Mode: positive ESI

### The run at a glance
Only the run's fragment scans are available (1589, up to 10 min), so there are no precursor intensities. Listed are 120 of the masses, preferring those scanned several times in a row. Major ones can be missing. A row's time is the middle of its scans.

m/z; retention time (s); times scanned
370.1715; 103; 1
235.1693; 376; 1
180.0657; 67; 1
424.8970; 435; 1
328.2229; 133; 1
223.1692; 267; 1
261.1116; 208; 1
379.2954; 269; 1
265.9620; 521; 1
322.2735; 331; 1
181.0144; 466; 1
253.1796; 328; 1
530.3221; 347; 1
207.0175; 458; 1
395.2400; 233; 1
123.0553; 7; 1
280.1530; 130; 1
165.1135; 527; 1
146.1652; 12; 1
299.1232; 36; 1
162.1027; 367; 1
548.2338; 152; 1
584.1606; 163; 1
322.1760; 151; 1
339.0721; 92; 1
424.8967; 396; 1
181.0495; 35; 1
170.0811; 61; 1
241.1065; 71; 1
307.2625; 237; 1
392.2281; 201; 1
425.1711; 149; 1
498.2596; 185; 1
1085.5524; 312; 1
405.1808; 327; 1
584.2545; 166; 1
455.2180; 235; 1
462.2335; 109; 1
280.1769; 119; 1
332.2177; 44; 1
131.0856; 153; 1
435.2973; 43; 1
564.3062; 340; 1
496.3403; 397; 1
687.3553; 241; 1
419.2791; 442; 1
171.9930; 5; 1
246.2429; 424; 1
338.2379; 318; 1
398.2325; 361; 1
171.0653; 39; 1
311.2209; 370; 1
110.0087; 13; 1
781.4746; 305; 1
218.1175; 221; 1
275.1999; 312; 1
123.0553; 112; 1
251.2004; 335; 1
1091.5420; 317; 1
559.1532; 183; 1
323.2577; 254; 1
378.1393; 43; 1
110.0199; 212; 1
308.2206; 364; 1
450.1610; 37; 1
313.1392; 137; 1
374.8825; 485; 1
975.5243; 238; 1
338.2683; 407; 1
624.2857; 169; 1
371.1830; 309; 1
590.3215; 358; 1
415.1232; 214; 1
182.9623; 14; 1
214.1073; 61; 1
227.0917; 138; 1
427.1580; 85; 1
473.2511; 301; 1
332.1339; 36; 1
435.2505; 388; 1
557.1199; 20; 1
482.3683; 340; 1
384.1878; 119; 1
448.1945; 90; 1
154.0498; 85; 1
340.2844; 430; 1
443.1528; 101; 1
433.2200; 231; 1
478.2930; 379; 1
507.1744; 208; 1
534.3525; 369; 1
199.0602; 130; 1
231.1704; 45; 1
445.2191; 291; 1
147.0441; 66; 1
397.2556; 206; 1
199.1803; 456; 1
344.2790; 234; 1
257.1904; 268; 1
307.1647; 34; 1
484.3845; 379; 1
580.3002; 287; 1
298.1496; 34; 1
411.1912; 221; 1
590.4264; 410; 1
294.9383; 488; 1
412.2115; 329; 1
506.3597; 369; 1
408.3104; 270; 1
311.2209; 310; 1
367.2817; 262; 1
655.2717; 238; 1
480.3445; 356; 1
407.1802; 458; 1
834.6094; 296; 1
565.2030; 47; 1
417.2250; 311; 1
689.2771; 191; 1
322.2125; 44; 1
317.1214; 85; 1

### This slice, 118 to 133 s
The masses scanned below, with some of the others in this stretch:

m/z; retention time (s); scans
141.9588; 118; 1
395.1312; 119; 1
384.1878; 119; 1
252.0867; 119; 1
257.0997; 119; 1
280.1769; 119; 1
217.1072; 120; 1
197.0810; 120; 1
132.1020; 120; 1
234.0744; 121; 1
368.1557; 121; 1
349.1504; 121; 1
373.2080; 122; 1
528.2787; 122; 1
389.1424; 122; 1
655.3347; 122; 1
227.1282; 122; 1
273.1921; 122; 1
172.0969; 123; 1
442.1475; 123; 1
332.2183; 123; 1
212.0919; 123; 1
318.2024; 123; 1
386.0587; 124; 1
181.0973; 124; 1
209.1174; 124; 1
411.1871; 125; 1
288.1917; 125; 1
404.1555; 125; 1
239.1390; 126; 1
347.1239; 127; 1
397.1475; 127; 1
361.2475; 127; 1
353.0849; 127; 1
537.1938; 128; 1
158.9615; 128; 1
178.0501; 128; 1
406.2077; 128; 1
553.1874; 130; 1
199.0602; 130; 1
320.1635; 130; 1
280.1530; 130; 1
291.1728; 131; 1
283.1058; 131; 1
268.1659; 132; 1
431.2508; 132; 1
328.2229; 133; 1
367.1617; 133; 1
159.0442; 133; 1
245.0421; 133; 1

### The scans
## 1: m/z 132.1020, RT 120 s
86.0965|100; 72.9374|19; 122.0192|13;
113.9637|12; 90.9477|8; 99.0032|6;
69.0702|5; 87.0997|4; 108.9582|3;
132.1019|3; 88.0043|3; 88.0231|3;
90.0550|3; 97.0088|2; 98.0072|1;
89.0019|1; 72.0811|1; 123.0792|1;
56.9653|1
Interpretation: Composition C6H14NO2+; not identified further. Estimated probability 1.00. Class: Carboxylic acids and derivatives. May be an in-source fragment.

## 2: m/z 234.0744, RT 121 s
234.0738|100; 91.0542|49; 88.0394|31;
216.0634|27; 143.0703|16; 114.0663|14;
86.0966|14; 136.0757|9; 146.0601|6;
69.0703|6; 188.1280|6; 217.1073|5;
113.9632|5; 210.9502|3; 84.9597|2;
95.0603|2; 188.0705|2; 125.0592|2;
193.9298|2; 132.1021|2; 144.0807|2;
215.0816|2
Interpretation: Neutral losses: H2O to 216.0634. C10H13NNaO4+; most likely C10H13NO4 as [M+Na]+. No structure assigned. This ion alone may not settle the call. Estimated probability 0.83.

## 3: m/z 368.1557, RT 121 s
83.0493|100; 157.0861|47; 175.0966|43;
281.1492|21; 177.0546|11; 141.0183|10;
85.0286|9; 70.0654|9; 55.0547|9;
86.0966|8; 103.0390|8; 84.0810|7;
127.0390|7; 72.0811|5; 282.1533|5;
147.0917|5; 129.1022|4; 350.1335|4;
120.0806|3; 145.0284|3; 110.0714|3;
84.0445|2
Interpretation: By mass alone: 157.0861 C8H13O3+, 85.0286 C4H5O2+, 83.0493 C5H7O+, 70.0654 C4H8N+, 55.0547 C4H7+. Formula: undetermined. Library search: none.

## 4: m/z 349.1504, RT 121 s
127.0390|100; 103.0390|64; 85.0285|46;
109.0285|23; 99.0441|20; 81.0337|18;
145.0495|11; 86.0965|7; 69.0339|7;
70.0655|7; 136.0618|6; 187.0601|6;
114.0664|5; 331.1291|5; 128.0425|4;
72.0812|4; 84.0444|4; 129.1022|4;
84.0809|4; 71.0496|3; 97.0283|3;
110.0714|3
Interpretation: Composition C15H25O9+; not identified further. Estimated probability 1.00.

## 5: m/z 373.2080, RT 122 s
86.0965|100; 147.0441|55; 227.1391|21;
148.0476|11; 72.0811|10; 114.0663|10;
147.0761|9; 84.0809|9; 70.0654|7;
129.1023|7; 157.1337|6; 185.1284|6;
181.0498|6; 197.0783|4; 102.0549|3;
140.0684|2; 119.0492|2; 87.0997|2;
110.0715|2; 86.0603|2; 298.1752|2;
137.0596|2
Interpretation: C16H29N4O6+; most likely C16H28N4O6 as [M+H]+. No structure assigned. Estimated probability 0.72.

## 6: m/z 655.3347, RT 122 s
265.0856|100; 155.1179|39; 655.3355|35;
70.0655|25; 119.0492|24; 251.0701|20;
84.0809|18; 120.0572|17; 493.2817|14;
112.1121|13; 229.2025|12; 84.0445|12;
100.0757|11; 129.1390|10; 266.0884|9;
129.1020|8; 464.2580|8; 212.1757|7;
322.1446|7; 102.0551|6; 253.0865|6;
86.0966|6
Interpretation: Neutral losses: C6H10O5 to 493.2817. By mass alone: 129.1390 C7H17N2+, 112.1121 C7H14N+, 84.0809 C5H10N+, 84.0445 C4H6NO+, 70.0655 C4H8N+. Formula: undetermined. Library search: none.

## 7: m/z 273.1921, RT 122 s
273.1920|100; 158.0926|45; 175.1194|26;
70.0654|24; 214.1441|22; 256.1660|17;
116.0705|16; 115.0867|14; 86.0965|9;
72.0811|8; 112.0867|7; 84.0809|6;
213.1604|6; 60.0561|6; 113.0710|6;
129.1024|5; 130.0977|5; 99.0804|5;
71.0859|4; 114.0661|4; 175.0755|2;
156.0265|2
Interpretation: [M+H]+ of C12H24N4O3. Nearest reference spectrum Arg-C6:0, N(C(=O)CCCCC)C(CCCN=C(N)N)C(=O)O; the fit is partial, so an isomer is as likely.

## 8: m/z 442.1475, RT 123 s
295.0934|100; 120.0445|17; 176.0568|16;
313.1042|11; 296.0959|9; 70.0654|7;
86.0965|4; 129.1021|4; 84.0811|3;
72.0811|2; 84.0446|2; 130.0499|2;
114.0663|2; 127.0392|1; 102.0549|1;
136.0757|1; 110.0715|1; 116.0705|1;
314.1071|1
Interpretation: Neutral formula C19H19N7O6 ([M+H]+); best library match folic acid, SMILES Nc1nc(=O)c2nc(CNc3ccc(C(=O)NC(CCC(=O)O)C(=O)O)cc3)cnc2[nH]1. Isomers are not excluded. Class: Organic acids and derivatives / Carboxylic acids and derivatives.

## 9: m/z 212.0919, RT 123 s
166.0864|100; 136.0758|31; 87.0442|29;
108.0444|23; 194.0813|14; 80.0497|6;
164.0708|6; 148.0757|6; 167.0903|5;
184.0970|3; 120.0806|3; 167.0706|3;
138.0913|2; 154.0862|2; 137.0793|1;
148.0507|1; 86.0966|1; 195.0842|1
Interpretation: Elutes with scan 2, and together they fit one molecule, C10H13NO4, as [M+Na]+ there and [M+H]+ here. The ion is then C10H14NO4+.

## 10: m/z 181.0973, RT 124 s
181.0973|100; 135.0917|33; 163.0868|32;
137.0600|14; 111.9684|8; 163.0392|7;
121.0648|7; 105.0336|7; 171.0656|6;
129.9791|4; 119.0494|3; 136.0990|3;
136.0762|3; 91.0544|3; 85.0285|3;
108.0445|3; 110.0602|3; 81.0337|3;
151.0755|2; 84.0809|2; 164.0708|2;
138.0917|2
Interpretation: Neutral losses: H2O to 163.0868, CH2O2 to 135.0917. Tentative composition C9H13N2O2+. The call may need more than this one scan. Estimated probability 0.66.

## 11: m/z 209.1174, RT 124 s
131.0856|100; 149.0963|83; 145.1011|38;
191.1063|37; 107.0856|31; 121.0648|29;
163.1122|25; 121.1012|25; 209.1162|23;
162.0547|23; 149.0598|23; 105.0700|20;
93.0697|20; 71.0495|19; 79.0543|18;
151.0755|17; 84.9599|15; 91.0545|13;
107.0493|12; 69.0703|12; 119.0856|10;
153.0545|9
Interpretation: Composition C12H17O3+; not identified further. Estimated probability 1.00.

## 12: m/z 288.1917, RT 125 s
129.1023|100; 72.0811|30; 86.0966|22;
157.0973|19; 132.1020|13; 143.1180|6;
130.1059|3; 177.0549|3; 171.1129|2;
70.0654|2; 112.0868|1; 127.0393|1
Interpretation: C13H26N3O4+; most likely C13H25N3O4 as [M+H]+. No structure assigned. Estimated probability 1.00. Class: Carboxylic acids and derivatives.
Chance of each structure for C13H25N3O4 [M+H]+: Gly-Val-Leu, CC(C)CC(NC(=O)C(NC(=O)CN)C(C)C)C(=O)O (32%); Gly-Val-Ile, CCC(C)C(NC(=O)C(NC(=O)CN)C(C)C)C(=O)O (7%); none of these (61%)

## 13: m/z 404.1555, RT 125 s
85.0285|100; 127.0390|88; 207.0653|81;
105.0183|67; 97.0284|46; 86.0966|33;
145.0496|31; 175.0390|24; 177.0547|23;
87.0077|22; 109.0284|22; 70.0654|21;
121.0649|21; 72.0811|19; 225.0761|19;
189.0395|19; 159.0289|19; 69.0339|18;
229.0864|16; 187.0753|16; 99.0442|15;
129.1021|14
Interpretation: Composition C17H26NO10+; not identified further. Estimated probability 1.00.

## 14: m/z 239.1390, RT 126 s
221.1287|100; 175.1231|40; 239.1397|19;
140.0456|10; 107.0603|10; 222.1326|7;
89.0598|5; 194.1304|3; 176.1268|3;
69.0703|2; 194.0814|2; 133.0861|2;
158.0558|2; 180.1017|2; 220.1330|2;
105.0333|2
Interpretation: C12H19N2O3+; most likely C12H18N2O3 as [M+H]+. No structure assigned. Estimated probability 0.94. Class: Carboxylic acids and derivatives.

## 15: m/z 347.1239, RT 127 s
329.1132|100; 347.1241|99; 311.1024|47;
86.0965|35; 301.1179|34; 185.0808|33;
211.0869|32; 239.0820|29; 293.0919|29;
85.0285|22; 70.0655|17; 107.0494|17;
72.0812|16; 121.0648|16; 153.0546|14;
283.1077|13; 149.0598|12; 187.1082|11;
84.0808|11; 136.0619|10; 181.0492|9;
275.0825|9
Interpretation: Tentative composition C17H19N2O6+. Estimated probability 0.69.
Chance of each structure for C17H18N2O6 [M+H]+: O=C(O)c1cc2c([nH]c3ccccc32)c(C(O)CC(O)C(O)CO)n1 (in silico) (11%); none of these (89%)

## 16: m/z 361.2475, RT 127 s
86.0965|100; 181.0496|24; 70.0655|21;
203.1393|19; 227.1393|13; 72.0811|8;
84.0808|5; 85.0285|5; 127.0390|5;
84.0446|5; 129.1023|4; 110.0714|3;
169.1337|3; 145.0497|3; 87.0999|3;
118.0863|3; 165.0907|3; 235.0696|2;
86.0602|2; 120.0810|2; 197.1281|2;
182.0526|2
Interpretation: By mass alone: 86.0965 C5H12N+, 85.0285 C4H5O2+, 84.0808 C5H10N+, 72.0811 C4H10N+, 70.0655 C4H8N+. Candidate ion formulas, none certain: C21H33N2O3+ 0.14. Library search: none.

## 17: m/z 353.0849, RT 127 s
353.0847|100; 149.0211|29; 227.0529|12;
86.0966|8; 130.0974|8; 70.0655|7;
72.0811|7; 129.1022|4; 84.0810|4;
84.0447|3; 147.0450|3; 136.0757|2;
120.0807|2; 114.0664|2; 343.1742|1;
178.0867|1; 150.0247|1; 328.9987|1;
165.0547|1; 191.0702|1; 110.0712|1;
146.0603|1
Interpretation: By mass alone: 130.0974 C5H12N3O+, 86.0966 C5H12N+, 84.0810 C5H10N+, 72.0811 C4H10N+, 70.0655 C4H8N+. Formula: undetermined. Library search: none.

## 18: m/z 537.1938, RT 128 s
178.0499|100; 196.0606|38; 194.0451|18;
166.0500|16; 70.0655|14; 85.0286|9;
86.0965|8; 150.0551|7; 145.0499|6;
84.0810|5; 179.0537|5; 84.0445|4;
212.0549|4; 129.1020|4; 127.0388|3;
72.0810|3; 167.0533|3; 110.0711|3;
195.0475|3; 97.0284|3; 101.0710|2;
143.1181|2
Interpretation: C21H33N2O14+; most likely C21H29NO14 as [M+NH4]+. No structure assigned. Estimated probability 0.98.

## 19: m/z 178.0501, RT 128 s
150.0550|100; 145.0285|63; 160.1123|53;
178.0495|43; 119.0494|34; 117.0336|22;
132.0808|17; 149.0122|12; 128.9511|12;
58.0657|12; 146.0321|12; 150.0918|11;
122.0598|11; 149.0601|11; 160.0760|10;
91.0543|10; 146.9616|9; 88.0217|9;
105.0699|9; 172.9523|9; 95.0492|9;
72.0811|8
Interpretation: Neutral losses: CO to 150.0550. Tentative composition C9H8NO3+.

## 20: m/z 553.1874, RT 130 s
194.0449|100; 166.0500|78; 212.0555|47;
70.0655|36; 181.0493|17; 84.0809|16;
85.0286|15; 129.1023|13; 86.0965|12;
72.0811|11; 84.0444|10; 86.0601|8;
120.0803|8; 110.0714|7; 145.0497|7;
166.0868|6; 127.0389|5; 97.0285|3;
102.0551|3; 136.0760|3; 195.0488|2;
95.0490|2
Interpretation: By mass alone: 86.0965 C5H12N+, 85.0286 C4H5O2+, 84.0809 C5H10N+, 72.0811 C4H10N+, 70.0655 C4H8N+. Candidate ion formulas, none certain: C21H33N2O15+ 0.66. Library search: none.

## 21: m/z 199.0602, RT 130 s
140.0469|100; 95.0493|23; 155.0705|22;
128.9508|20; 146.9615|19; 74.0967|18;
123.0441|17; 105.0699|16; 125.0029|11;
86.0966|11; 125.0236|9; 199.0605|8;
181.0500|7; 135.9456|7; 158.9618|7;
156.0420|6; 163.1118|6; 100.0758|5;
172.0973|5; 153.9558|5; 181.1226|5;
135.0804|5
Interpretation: Neutral losses: CO2 to 155.0705. By mass alone: 155.0705 C8H11O3+, 125.0236 C6H5O3+, 95.0493 C6H7O+. Formula: undetermined. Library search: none.

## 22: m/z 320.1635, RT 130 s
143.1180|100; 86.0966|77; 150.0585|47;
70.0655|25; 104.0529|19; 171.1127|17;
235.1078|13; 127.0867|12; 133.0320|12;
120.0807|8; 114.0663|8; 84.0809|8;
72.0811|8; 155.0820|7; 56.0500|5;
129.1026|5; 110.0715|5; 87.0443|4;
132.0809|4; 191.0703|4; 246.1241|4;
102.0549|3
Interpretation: C13H26N3O4S+; most likely C13H25N3O4S as [M+H]+. No structure assigned. Estimated probability 0.98. Class: Carboxylic acids and derivatives.
Chance of each structure for C13H25N3O4S [M+H]+: Gly-Leu-Met, CSCCC(NC(=O)C(CC(C)C)NC(=O)CN)C(=O)O (21%); Gly-Ile-Met, CCC(C)C(NC(=O)CN)C(=O)NC(CCSC)C(=O)O (4%); none of these (75%)

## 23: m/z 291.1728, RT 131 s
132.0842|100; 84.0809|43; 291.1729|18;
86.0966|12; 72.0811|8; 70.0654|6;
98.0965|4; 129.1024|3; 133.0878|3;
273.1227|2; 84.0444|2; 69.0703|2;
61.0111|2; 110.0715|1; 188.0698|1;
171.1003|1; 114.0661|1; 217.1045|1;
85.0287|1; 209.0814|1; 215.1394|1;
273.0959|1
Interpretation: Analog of Met-Leu (CSCCC(N)C(=O)NC(CC(C)C)C(=O)O); mass difference +28.0313, +C2H4. Formula C13H26N2O3S, [M+H]+. The formula is firmer than the structure.

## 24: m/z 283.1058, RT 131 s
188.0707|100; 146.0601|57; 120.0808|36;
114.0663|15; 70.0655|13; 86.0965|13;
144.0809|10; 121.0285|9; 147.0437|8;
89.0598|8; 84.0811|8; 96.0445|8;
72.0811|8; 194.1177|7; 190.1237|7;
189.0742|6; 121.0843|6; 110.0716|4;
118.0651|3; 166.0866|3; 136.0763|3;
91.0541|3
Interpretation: By mass alone: 144.0809 C10H10N+, 120.0808 C8H10N+, 89.0598 C4H9O2+, 86.0965 C5H12N+, 70.0655 C4H8N+. Formula: undetermined. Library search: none.

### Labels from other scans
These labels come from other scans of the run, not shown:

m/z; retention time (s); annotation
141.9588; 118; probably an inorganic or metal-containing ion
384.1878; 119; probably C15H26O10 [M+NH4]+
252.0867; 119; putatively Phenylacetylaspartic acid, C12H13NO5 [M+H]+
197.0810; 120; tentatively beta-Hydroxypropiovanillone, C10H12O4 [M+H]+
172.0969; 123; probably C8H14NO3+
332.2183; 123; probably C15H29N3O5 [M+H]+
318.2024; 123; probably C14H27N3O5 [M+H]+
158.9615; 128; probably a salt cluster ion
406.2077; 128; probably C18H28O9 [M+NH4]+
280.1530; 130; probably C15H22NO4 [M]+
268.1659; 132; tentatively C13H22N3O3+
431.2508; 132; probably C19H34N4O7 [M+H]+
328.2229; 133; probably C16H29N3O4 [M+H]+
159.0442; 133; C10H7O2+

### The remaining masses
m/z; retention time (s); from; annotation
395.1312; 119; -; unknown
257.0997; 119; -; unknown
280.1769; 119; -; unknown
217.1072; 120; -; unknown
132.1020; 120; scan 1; C6H14NO2+
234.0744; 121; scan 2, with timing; probably [M+Na]+ of the molecule that gives 212.0919 (C10H13NO4)
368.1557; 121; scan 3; unknown
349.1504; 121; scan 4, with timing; probably [M+H-H2O]+ of the molecule that gives 384.1878 (C15H26O10)
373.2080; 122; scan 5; probably C16H28N4O6 [M+H]+
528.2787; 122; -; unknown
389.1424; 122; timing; probably [M+Na]+ of the molecule that gives 384.1878 (C15H26O10)
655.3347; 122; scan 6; unknown
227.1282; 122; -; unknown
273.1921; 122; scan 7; tentatively Arg-C6:0 or an isomer, C12H24N4O3 [M+H]+
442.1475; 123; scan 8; putatively folic acid, C19H19N7O6 [M+H]+
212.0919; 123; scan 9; probably C10H13NO4 [M+H]+
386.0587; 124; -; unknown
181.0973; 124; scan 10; tentatively C9H13N2O2+
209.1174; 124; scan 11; C12H17O3+
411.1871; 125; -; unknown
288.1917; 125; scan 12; probably C13H25N3O4 [M+H]+
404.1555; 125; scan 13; C17H26NO10+
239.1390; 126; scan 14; probably C12H18N2O3 [M+H]+
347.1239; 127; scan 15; tentatively C17H19N2O6+
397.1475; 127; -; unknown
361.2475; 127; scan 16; unknown
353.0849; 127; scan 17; unknown
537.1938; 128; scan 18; probably C21H29NO14 [M+NH4]+
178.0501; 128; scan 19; tentatively C9H8NO3+
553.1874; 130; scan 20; unknown
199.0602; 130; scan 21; unknown
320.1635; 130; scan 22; probably C13H25N3O4S [M+H]+
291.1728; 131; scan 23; probably C13H26N2O3S [M+H]+
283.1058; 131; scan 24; unknown
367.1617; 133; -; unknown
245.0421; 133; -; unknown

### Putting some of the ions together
- At 119 s, 3 masses probably come from one molecule, C15H26O10: 384.1878 [M+NH4]+, 389.1424 [M+Na]+ and 349.1504 [M+H-H2O]+.
- At 123 s, 2 masses probably come from one molecule, C10H13NO4: 212.0919 [M+H]+ and 234.0744 [M+Na]+.